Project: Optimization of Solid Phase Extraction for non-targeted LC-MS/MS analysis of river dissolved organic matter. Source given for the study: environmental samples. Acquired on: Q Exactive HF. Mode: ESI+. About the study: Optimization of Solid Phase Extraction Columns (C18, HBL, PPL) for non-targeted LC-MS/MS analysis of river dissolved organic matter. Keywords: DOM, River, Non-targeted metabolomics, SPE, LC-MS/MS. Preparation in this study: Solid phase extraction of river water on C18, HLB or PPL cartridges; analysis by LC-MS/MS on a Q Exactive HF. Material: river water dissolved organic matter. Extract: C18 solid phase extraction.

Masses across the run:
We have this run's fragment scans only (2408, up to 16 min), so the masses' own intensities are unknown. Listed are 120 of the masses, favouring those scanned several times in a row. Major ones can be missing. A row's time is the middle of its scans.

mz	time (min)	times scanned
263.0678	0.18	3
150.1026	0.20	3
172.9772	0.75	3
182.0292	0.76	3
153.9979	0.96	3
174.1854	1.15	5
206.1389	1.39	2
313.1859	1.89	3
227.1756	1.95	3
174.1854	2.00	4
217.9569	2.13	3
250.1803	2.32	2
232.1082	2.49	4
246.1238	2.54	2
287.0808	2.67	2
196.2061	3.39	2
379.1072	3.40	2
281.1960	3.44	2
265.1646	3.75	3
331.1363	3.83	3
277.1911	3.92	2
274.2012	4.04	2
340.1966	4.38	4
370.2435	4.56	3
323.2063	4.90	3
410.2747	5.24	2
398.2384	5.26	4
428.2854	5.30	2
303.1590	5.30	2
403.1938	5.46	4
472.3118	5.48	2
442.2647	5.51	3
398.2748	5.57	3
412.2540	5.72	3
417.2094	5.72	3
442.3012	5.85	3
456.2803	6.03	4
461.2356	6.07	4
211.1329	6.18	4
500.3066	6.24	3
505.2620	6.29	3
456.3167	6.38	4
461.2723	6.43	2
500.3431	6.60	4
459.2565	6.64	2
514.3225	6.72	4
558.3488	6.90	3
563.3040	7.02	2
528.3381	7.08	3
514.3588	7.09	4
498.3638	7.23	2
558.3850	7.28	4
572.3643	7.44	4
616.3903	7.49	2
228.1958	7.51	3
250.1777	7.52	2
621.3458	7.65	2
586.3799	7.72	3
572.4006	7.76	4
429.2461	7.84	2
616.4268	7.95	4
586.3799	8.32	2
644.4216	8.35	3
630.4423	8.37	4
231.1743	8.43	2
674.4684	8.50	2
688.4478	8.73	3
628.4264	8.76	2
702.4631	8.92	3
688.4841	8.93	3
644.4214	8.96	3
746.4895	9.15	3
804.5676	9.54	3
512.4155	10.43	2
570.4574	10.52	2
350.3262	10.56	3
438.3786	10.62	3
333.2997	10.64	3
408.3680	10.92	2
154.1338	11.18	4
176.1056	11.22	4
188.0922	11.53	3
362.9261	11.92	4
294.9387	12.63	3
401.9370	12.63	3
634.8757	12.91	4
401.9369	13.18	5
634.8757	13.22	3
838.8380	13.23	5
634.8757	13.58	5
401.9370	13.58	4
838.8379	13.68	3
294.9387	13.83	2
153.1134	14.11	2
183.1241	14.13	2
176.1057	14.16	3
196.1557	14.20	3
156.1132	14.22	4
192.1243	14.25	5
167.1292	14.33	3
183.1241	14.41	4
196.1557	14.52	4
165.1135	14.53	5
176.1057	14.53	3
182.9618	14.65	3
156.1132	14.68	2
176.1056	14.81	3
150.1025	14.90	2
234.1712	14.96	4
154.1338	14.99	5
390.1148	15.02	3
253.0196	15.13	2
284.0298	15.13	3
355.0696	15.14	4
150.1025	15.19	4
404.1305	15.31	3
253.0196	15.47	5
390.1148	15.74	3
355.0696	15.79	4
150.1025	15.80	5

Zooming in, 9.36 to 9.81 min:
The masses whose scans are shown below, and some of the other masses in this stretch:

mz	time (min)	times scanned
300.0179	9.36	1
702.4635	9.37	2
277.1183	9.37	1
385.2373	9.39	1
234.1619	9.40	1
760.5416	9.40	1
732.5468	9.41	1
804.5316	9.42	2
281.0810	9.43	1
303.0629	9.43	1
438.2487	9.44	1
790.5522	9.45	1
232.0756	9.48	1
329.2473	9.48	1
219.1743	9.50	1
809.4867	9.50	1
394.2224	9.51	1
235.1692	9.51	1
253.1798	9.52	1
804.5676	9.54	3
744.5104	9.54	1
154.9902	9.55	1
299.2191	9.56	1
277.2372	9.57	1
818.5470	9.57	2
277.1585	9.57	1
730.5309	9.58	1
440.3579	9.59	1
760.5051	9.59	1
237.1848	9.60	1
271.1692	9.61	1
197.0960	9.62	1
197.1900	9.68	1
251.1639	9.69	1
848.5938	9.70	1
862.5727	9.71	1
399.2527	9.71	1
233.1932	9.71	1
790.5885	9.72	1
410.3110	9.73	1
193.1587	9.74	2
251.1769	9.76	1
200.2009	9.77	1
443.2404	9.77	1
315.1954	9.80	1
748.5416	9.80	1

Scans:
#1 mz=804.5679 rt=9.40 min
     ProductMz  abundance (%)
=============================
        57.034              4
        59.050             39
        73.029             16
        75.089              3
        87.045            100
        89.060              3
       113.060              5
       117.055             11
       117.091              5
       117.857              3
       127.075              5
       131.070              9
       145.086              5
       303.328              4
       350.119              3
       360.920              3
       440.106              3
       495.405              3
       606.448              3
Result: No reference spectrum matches. No formula scored well. Low-mass fragments fit 145.086 C7H13O3+, 131.070 C6H11O3+, 117.055 C5H9O3+, 87.045 C4H7O2+, 73.029 C3H5O2+.

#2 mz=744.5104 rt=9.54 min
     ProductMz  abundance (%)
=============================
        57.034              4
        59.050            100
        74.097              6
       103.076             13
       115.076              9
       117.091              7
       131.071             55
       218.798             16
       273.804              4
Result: Likely formula C36H70O14 ([M+NH4]+, ion C36H74NO14+). (p = 0.76).
Assigned peaks:
57.034 C3H5O+
59.050 C3H7O+
103.076 C5H11O2+
115.076 C6H11O2+
117.091 C6H13O2+
131.071 C6H11O3+

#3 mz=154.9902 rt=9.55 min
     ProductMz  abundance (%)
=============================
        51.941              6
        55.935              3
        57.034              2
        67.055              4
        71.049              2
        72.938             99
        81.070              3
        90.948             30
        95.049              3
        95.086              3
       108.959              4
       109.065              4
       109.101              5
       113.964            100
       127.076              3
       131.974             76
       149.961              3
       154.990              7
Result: Likely inorganic or metal-containing ion. (p = 0.80)

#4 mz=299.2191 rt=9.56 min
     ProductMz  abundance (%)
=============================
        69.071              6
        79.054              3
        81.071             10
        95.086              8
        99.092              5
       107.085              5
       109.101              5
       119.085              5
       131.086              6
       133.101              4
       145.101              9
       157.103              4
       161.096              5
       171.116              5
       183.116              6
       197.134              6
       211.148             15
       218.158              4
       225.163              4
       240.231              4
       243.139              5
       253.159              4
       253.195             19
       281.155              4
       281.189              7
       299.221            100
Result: Ion formula probably C15H32NaO4+. This ion alone may not settle the call.

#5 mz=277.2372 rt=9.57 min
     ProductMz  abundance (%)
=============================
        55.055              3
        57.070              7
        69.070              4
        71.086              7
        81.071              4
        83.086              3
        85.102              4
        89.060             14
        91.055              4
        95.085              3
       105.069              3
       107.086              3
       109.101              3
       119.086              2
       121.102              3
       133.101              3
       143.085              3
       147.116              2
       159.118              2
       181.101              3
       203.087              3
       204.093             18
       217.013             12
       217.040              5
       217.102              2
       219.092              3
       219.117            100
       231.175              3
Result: Likely formula C15H32O4 ([M+H]+, ion C15H33O4+). Much of the strong signal is not assigned to this ion.

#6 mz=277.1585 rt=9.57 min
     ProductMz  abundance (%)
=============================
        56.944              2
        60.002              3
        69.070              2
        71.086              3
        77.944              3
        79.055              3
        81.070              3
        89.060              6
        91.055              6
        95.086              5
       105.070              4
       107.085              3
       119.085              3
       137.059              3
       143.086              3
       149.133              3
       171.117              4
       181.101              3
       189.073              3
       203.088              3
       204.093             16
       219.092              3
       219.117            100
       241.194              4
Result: Ion formula probably C20H21O+. (p = 0.76).
Assigned peaks:
91.055 C7H7+ loss of C13H14O
95.086 C7H11+ loss of C13H10O
204.093 C16H12+•
219.117 C17H15+ loss of C3H6O

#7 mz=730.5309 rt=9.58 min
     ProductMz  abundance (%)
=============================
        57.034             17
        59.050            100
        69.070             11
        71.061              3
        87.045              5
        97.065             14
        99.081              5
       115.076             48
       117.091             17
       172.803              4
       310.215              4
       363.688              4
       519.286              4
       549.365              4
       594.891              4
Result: Likely formula C36H72O13 ([M+NH4]+, ion C36H76NO13+). (p = 0.88).
Candidates for C36H72O13 [M+NH4]+, with the chance of each:
14% CC(O)COC(C)COC(C)COC(C)COC(C)COC(C)COC(C)COC(C)COC(C)COC(C)COC(C)COCC1CO1 (in silico)
86% none of these
Assigned peaks:
57.034 C3H5O+
59.050 C3H7O+
69.070 C5H9+
87.045 C4H7O2+
97.065 C6H9O+
99.081 C6H11O+
115.076 C6H11O2+
117.091 C6H13O2+

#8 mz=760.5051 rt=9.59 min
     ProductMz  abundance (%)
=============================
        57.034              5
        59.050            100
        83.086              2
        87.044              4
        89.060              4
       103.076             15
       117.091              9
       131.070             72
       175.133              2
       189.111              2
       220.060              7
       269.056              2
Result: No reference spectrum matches. No formula scored well. Low-mass fragments fit 131.070 C6H11O3+, 117.091 C6H13O2+, 103.076 C5H11O2+.

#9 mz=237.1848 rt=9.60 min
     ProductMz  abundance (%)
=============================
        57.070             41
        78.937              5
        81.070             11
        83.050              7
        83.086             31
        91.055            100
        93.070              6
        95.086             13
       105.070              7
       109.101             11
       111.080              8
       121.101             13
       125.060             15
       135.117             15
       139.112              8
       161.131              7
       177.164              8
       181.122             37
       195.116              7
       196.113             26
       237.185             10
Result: Likely formula C15H24O2 ([M+H]+, ion C15H25O2+). (p = 0.98).
Assigned peaks:
57.070 C4H9+ loss of C11H16O2
81.070 C6H9+ loss of C9H16O2
83.050 C5H7O+ loss of C10H18O
83.086 C6H11+ loss of C9H14O2
91.055 C7H7+ loss of C8H18O2
93.070 C7H9+ loss of C8H16O2
95.086 C7H11+ loss of C8H14O2
105.070 C8H9+ loss of C7H16O2
109.101 C8H13+ loss of C7H12O2
111.080 C7H11O+ loss of C8H14O
121.101 C9H13+ loss of C6H12O2
125.060 C7H9O2+ loss of C8H16
135.117 C10H15+ loss of C5H10O2
139.112 C9H15O+ loss of C6H10O
177.164 C13H21+ loss of C2H4O2
181.122 C11H17O2+ loss of C4H8
237.185 C15H25O2+ (precursor)

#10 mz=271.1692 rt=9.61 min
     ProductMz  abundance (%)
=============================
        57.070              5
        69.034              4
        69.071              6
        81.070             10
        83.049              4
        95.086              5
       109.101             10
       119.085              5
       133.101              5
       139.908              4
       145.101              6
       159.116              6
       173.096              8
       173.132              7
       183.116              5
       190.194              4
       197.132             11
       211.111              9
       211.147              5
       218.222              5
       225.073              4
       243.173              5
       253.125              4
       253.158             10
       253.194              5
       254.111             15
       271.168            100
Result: Composition C18H23O2+; not identified further.

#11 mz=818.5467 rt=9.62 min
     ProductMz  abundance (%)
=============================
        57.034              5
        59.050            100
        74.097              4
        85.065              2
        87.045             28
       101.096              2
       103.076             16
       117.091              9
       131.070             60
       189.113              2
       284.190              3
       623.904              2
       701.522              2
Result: Ion formula probably C39H80NO16+. (p = 0.58).
Assigned peaks:
57.034 C3H5O+
59.050 C3H7O+
87.045 C4H7O2+
103.076 C5H11O2+
117.091 C6H13O2+
131.070 C6H11O3+

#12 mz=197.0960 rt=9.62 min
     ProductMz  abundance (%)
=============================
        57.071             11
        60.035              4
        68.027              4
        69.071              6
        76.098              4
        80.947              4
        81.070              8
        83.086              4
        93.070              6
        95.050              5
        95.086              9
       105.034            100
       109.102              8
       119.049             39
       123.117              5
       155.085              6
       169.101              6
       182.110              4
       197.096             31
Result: Composition C14H13O+; not identified further. (p = 1.00).
Assigned peaks:
81.070 C6H9+ loss of C8H4O
93.070 C7H9+ loss of C7H4O
95.050 C6H7O+ loss of C8H6
105.034 C7H5O+ loss of C7H8
119.049 C8H7O+ loss of C6H6
155.085 C12H11+ loss of C2H2O
169.101 C13H13+ loss of CO
197.096 C14H13O+ (precursor)

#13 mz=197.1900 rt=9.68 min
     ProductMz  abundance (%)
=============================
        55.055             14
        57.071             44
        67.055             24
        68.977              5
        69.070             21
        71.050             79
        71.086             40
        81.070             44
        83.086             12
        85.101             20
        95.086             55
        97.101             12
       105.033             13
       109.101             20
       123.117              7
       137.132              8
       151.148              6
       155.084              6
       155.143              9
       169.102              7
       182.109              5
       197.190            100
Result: Composition C13H25O+; not identified further. (p = 1.00).
Assigned peaks:
55.055 C4H7+ loss of C9H18O
57.071 C4H9+ loss of C9H16O
67.055 C5H7+ loss of C8H18O
69.070 C5H9+ loss of C8H16O
71.050 C4H7O+ loss of C9H18
71.086 C5H11+ loss of C8H14O
81.070 C6H9+ loss of C7H16O
83.086 C6H11+ loss of C7H14O
85.101 C6H13+ loss of C7H12O
95.086 C7H11+ loss of C6H14O
97.101 C7H13+ loss of C6H12O
109.101 C8H13+ loss of C5H12O
123.117 C9H15+ loss of C4H10O
151.148 C11H19+ loss of C2H6O
155.143 C10H19O+ loss of C3H6
197.190 C13H25O+ (precursor)

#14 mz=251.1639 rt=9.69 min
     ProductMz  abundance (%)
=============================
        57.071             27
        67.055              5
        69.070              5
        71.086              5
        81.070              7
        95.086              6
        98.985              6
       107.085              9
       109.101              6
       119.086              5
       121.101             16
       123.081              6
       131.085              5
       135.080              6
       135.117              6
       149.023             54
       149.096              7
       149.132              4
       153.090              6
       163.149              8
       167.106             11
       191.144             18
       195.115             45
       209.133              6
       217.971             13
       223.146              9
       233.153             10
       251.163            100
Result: Composition C15H23O3+; not identified further.

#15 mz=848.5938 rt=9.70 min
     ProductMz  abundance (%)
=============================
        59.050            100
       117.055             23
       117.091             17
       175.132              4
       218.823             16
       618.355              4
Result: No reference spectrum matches. No formula scored well. Low-mass fragments fit 117.091 C6H13O2+, 117.055 C5H9O3+.

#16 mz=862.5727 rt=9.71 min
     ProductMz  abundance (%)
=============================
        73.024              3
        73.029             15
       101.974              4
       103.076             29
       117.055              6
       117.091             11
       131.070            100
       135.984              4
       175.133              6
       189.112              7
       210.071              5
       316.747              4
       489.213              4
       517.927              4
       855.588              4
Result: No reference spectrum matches. No formula scored well. Low-mass fragments fit 131.070 C6H11O3+, 117.091 C6H13O2+, 117.055 C5H9O3+, 103.076 C5H11O2+.

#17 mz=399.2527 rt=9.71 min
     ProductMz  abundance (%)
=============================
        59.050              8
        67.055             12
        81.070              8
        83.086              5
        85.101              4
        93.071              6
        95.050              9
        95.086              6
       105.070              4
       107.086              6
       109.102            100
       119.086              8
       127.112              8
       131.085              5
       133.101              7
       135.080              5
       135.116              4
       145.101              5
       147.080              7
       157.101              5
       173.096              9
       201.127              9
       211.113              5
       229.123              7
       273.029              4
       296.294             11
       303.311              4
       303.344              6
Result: Likely formula C25H34O4 ([M+H]+, ion C25H35O4+). (p = 0.81).
Assigned peaks:
59.050 C3H7O+
67.055 C5H7+
81.070 C6H9+
83.086 C6H11+
85.101 C6H13+
93.071 C7H9+
95.050 C6H7O+
95.086 C7H11+
107.086 C8H11+
109.102 C8H13+
119.086 C9H11+
127.112 C8H15O+
131.085 C10H11+
133.101 C10H13+
135.080 C9H11O+
145.101 C11H13+
147.080 C10H11O+
157.101 C12H13+
173.096 C12H13O+
201.127 C14H17O+ loss of C11H18O3
229.123 C15H17O2+ loss of C10H18O2

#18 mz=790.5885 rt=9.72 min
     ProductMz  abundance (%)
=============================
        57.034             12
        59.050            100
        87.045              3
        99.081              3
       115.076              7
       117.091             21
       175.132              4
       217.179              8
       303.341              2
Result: [M+NH4]+ of C39H80O14, probably CC(O)COC(C)COC(C)COC(C)COC(C)COC(C)COC(C)COC(C)COC(C)COC(C)COC(C)COC(C)COC(C)CO. (p = 0.76).
Candidates for C39H80O14 [M+NH4]+, with the chance of each:
76% CC(O)COC(C)COC(C)COC(C)COC(C)COC(C)COC(C)COC(C)COC(C)COC(C)COC(C)COC(C)COC(C)CO
24% none of these
Assigned peaks:
57.034 C3H5O+
59.050 C3H7O+
115.076 C6H11O2+
117.091 C6H13O2+

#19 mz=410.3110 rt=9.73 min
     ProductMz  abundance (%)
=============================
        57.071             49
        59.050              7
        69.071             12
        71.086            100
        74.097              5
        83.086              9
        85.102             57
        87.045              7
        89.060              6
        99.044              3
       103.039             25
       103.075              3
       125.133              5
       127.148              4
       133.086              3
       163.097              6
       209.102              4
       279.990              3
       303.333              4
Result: Likely formula C20H40O7 ([M+NH4]+, ion C20H44NO7+). (p = 0.91).
Assigned peaks:
57.071 C4H9+
59.050 C3H7O+
69.071 C5H9+
71.086 C5H11+
83.086 C6H11+
85.102 C6H13+
87.045 C4H7O2+
89.060 C4H9O2+
103.039 C4H7O3+
125.133 C9H17+
163.097 C7H15O4+

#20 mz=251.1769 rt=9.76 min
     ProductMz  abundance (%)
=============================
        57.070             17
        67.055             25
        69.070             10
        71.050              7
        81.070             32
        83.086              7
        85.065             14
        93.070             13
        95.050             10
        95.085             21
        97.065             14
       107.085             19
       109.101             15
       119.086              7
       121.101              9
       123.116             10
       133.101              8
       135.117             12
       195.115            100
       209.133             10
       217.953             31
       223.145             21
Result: Likely formula C12H27O3P ([M+H]+, ion C12H28O3P+). This scan alone may not settle the call. (p = 0.87).
Candidates for C12H27O3P [M+H]+, with the chance of each:
44% 1-diethoxyphosphoryloctane, CCCCCCCCP(=O)(OCC)OCC
56% none of these
Assigned peaks:
57.070 C4H9+ loss of C8H19O3P
67.055 C5H7+
69.070 C5H9+
81.070 C6H9+
83.086 C6H11+
93.070 C7H9+
95.085 C7H11+
107.085 C8H11+
109.101 C8H13+
119.086 C9H11+
121.101 C9H13+
123.116 C9H15+
133.101 C10H13+
135.117 C10H15+
195.115 C8H20O3P+ loss of C4H8

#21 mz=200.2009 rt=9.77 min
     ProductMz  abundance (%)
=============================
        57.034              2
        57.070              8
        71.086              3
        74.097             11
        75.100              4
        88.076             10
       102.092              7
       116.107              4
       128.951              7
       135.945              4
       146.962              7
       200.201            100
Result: Likely formula C12H25NO ([M+H]+, ion C12H26NO+). (p = 0.92).
Assigned peaks:
57.034 C3H5O+ loss of C9H21N
57.070 C4H9+ loss of C8H17NO
71.086 C5H11+ loss of C7H15NO
74.097 C4H12N+ loss of C8H14O
88.076 C4H10NO+ loss of C8H16
102.092 C5H12NO+ loss of C7H14
116.107 C6H14NO+ loss of C6H12
200.201 C12H26NO+ (precursor)

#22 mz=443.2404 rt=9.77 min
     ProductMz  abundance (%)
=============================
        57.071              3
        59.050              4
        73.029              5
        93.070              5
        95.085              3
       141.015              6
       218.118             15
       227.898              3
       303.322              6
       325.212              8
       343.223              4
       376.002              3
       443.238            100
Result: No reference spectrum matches. No formula scored well. Low-mass fragments fit 95.085 C7H11+, 93.070 C7H9+.

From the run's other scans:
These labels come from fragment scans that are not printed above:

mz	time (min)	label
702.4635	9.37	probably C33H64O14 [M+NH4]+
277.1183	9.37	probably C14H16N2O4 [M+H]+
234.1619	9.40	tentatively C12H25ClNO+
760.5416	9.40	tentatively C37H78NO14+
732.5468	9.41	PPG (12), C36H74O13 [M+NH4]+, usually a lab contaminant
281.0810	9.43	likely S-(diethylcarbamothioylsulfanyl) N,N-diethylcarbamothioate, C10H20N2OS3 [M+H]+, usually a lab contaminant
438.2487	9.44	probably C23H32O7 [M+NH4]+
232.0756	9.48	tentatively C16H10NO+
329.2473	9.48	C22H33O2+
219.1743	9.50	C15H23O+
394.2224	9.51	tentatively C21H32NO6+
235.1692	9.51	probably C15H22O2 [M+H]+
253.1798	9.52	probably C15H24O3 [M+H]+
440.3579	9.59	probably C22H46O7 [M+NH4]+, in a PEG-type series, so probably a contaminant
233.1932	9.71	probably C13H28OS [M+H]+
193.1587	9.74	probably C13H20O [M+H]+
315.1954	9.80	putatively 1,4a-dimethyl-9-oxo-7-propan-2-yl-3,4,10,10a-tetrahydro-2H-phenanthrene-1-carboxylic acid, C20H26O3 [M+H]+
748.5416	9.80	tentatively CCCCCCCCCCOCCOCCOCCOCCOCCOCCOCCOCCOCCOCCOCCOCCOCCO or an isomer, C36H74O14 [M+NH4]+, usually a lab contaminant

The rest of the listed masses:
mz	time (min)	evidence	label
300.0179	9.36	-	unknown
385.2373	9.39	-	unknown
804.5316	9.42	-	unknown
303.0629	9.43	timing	probably [M+Na]+ of the molecule that gives 281.0810 (C10H20N2OS3), usually a lab contaminant
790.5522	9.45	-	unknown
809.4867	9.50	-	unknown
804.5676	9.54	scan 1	unknown
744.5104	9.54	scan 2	probably C36H70O14 [M+NH4]+
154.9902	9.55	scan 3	probably an inorganic or metal-containing ion
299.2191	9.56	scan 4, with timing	probably [M+Na]+ of the molecule that gives 277.2372 (C15H32O4)
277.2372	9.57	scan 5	probably C15H32O4 [M+H]+ (the spectrum may be mixed)
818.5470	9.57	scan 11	tentatively C39H80NO16+
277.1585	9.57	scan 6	tentatively C20H21O+
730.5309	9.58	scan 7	probably C36H72O13 [M+NH4]+
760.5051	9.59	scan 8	unknown
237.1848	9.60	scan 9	probably C15H24O2 [M+H]+
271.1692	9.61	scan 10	probably C18H23O2+
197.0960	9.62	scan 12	C14H13O+
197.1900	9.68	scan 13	C13H25O+
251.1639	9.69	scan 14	probably C15H23O3+
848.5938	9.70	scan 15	unknown
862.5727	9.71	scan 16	unknown
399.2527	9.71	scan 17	probably C25H34O4 [M+H]+
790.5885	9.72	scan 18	likely CC(O)COC(C)COC(C)COC(C)COC(C)COC(C)COC(C)COC(C)COC(C)COC(C)COC(C)COC(C)COC(C)CO, C39H80O14 [M+NH4]+, usually a lab contaminant
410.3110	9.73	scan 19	probably C20H40O7 [M+NH4]+
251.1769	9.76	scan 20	probably C12H27O3P [M+H]+
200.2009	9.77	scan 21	probably C12H25NO [M+H]+
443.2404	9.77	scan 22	unknown

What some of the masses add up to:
- At 9.43 min, 2 masses probably come from one molecule, likely S-(diethylcarbamothioylsulfanyl) N,N-diethylcarbamothioate (C10H20N2OS3), usually a lab contaminant: 281.0810 [M+H]+ and 303.0629 [M+Na]+.
- At 9.57 min, 2 masses probably come from one molecule, C15H32O4: 277.2372 [M+H]+ and 299.2191 [M+Na]+.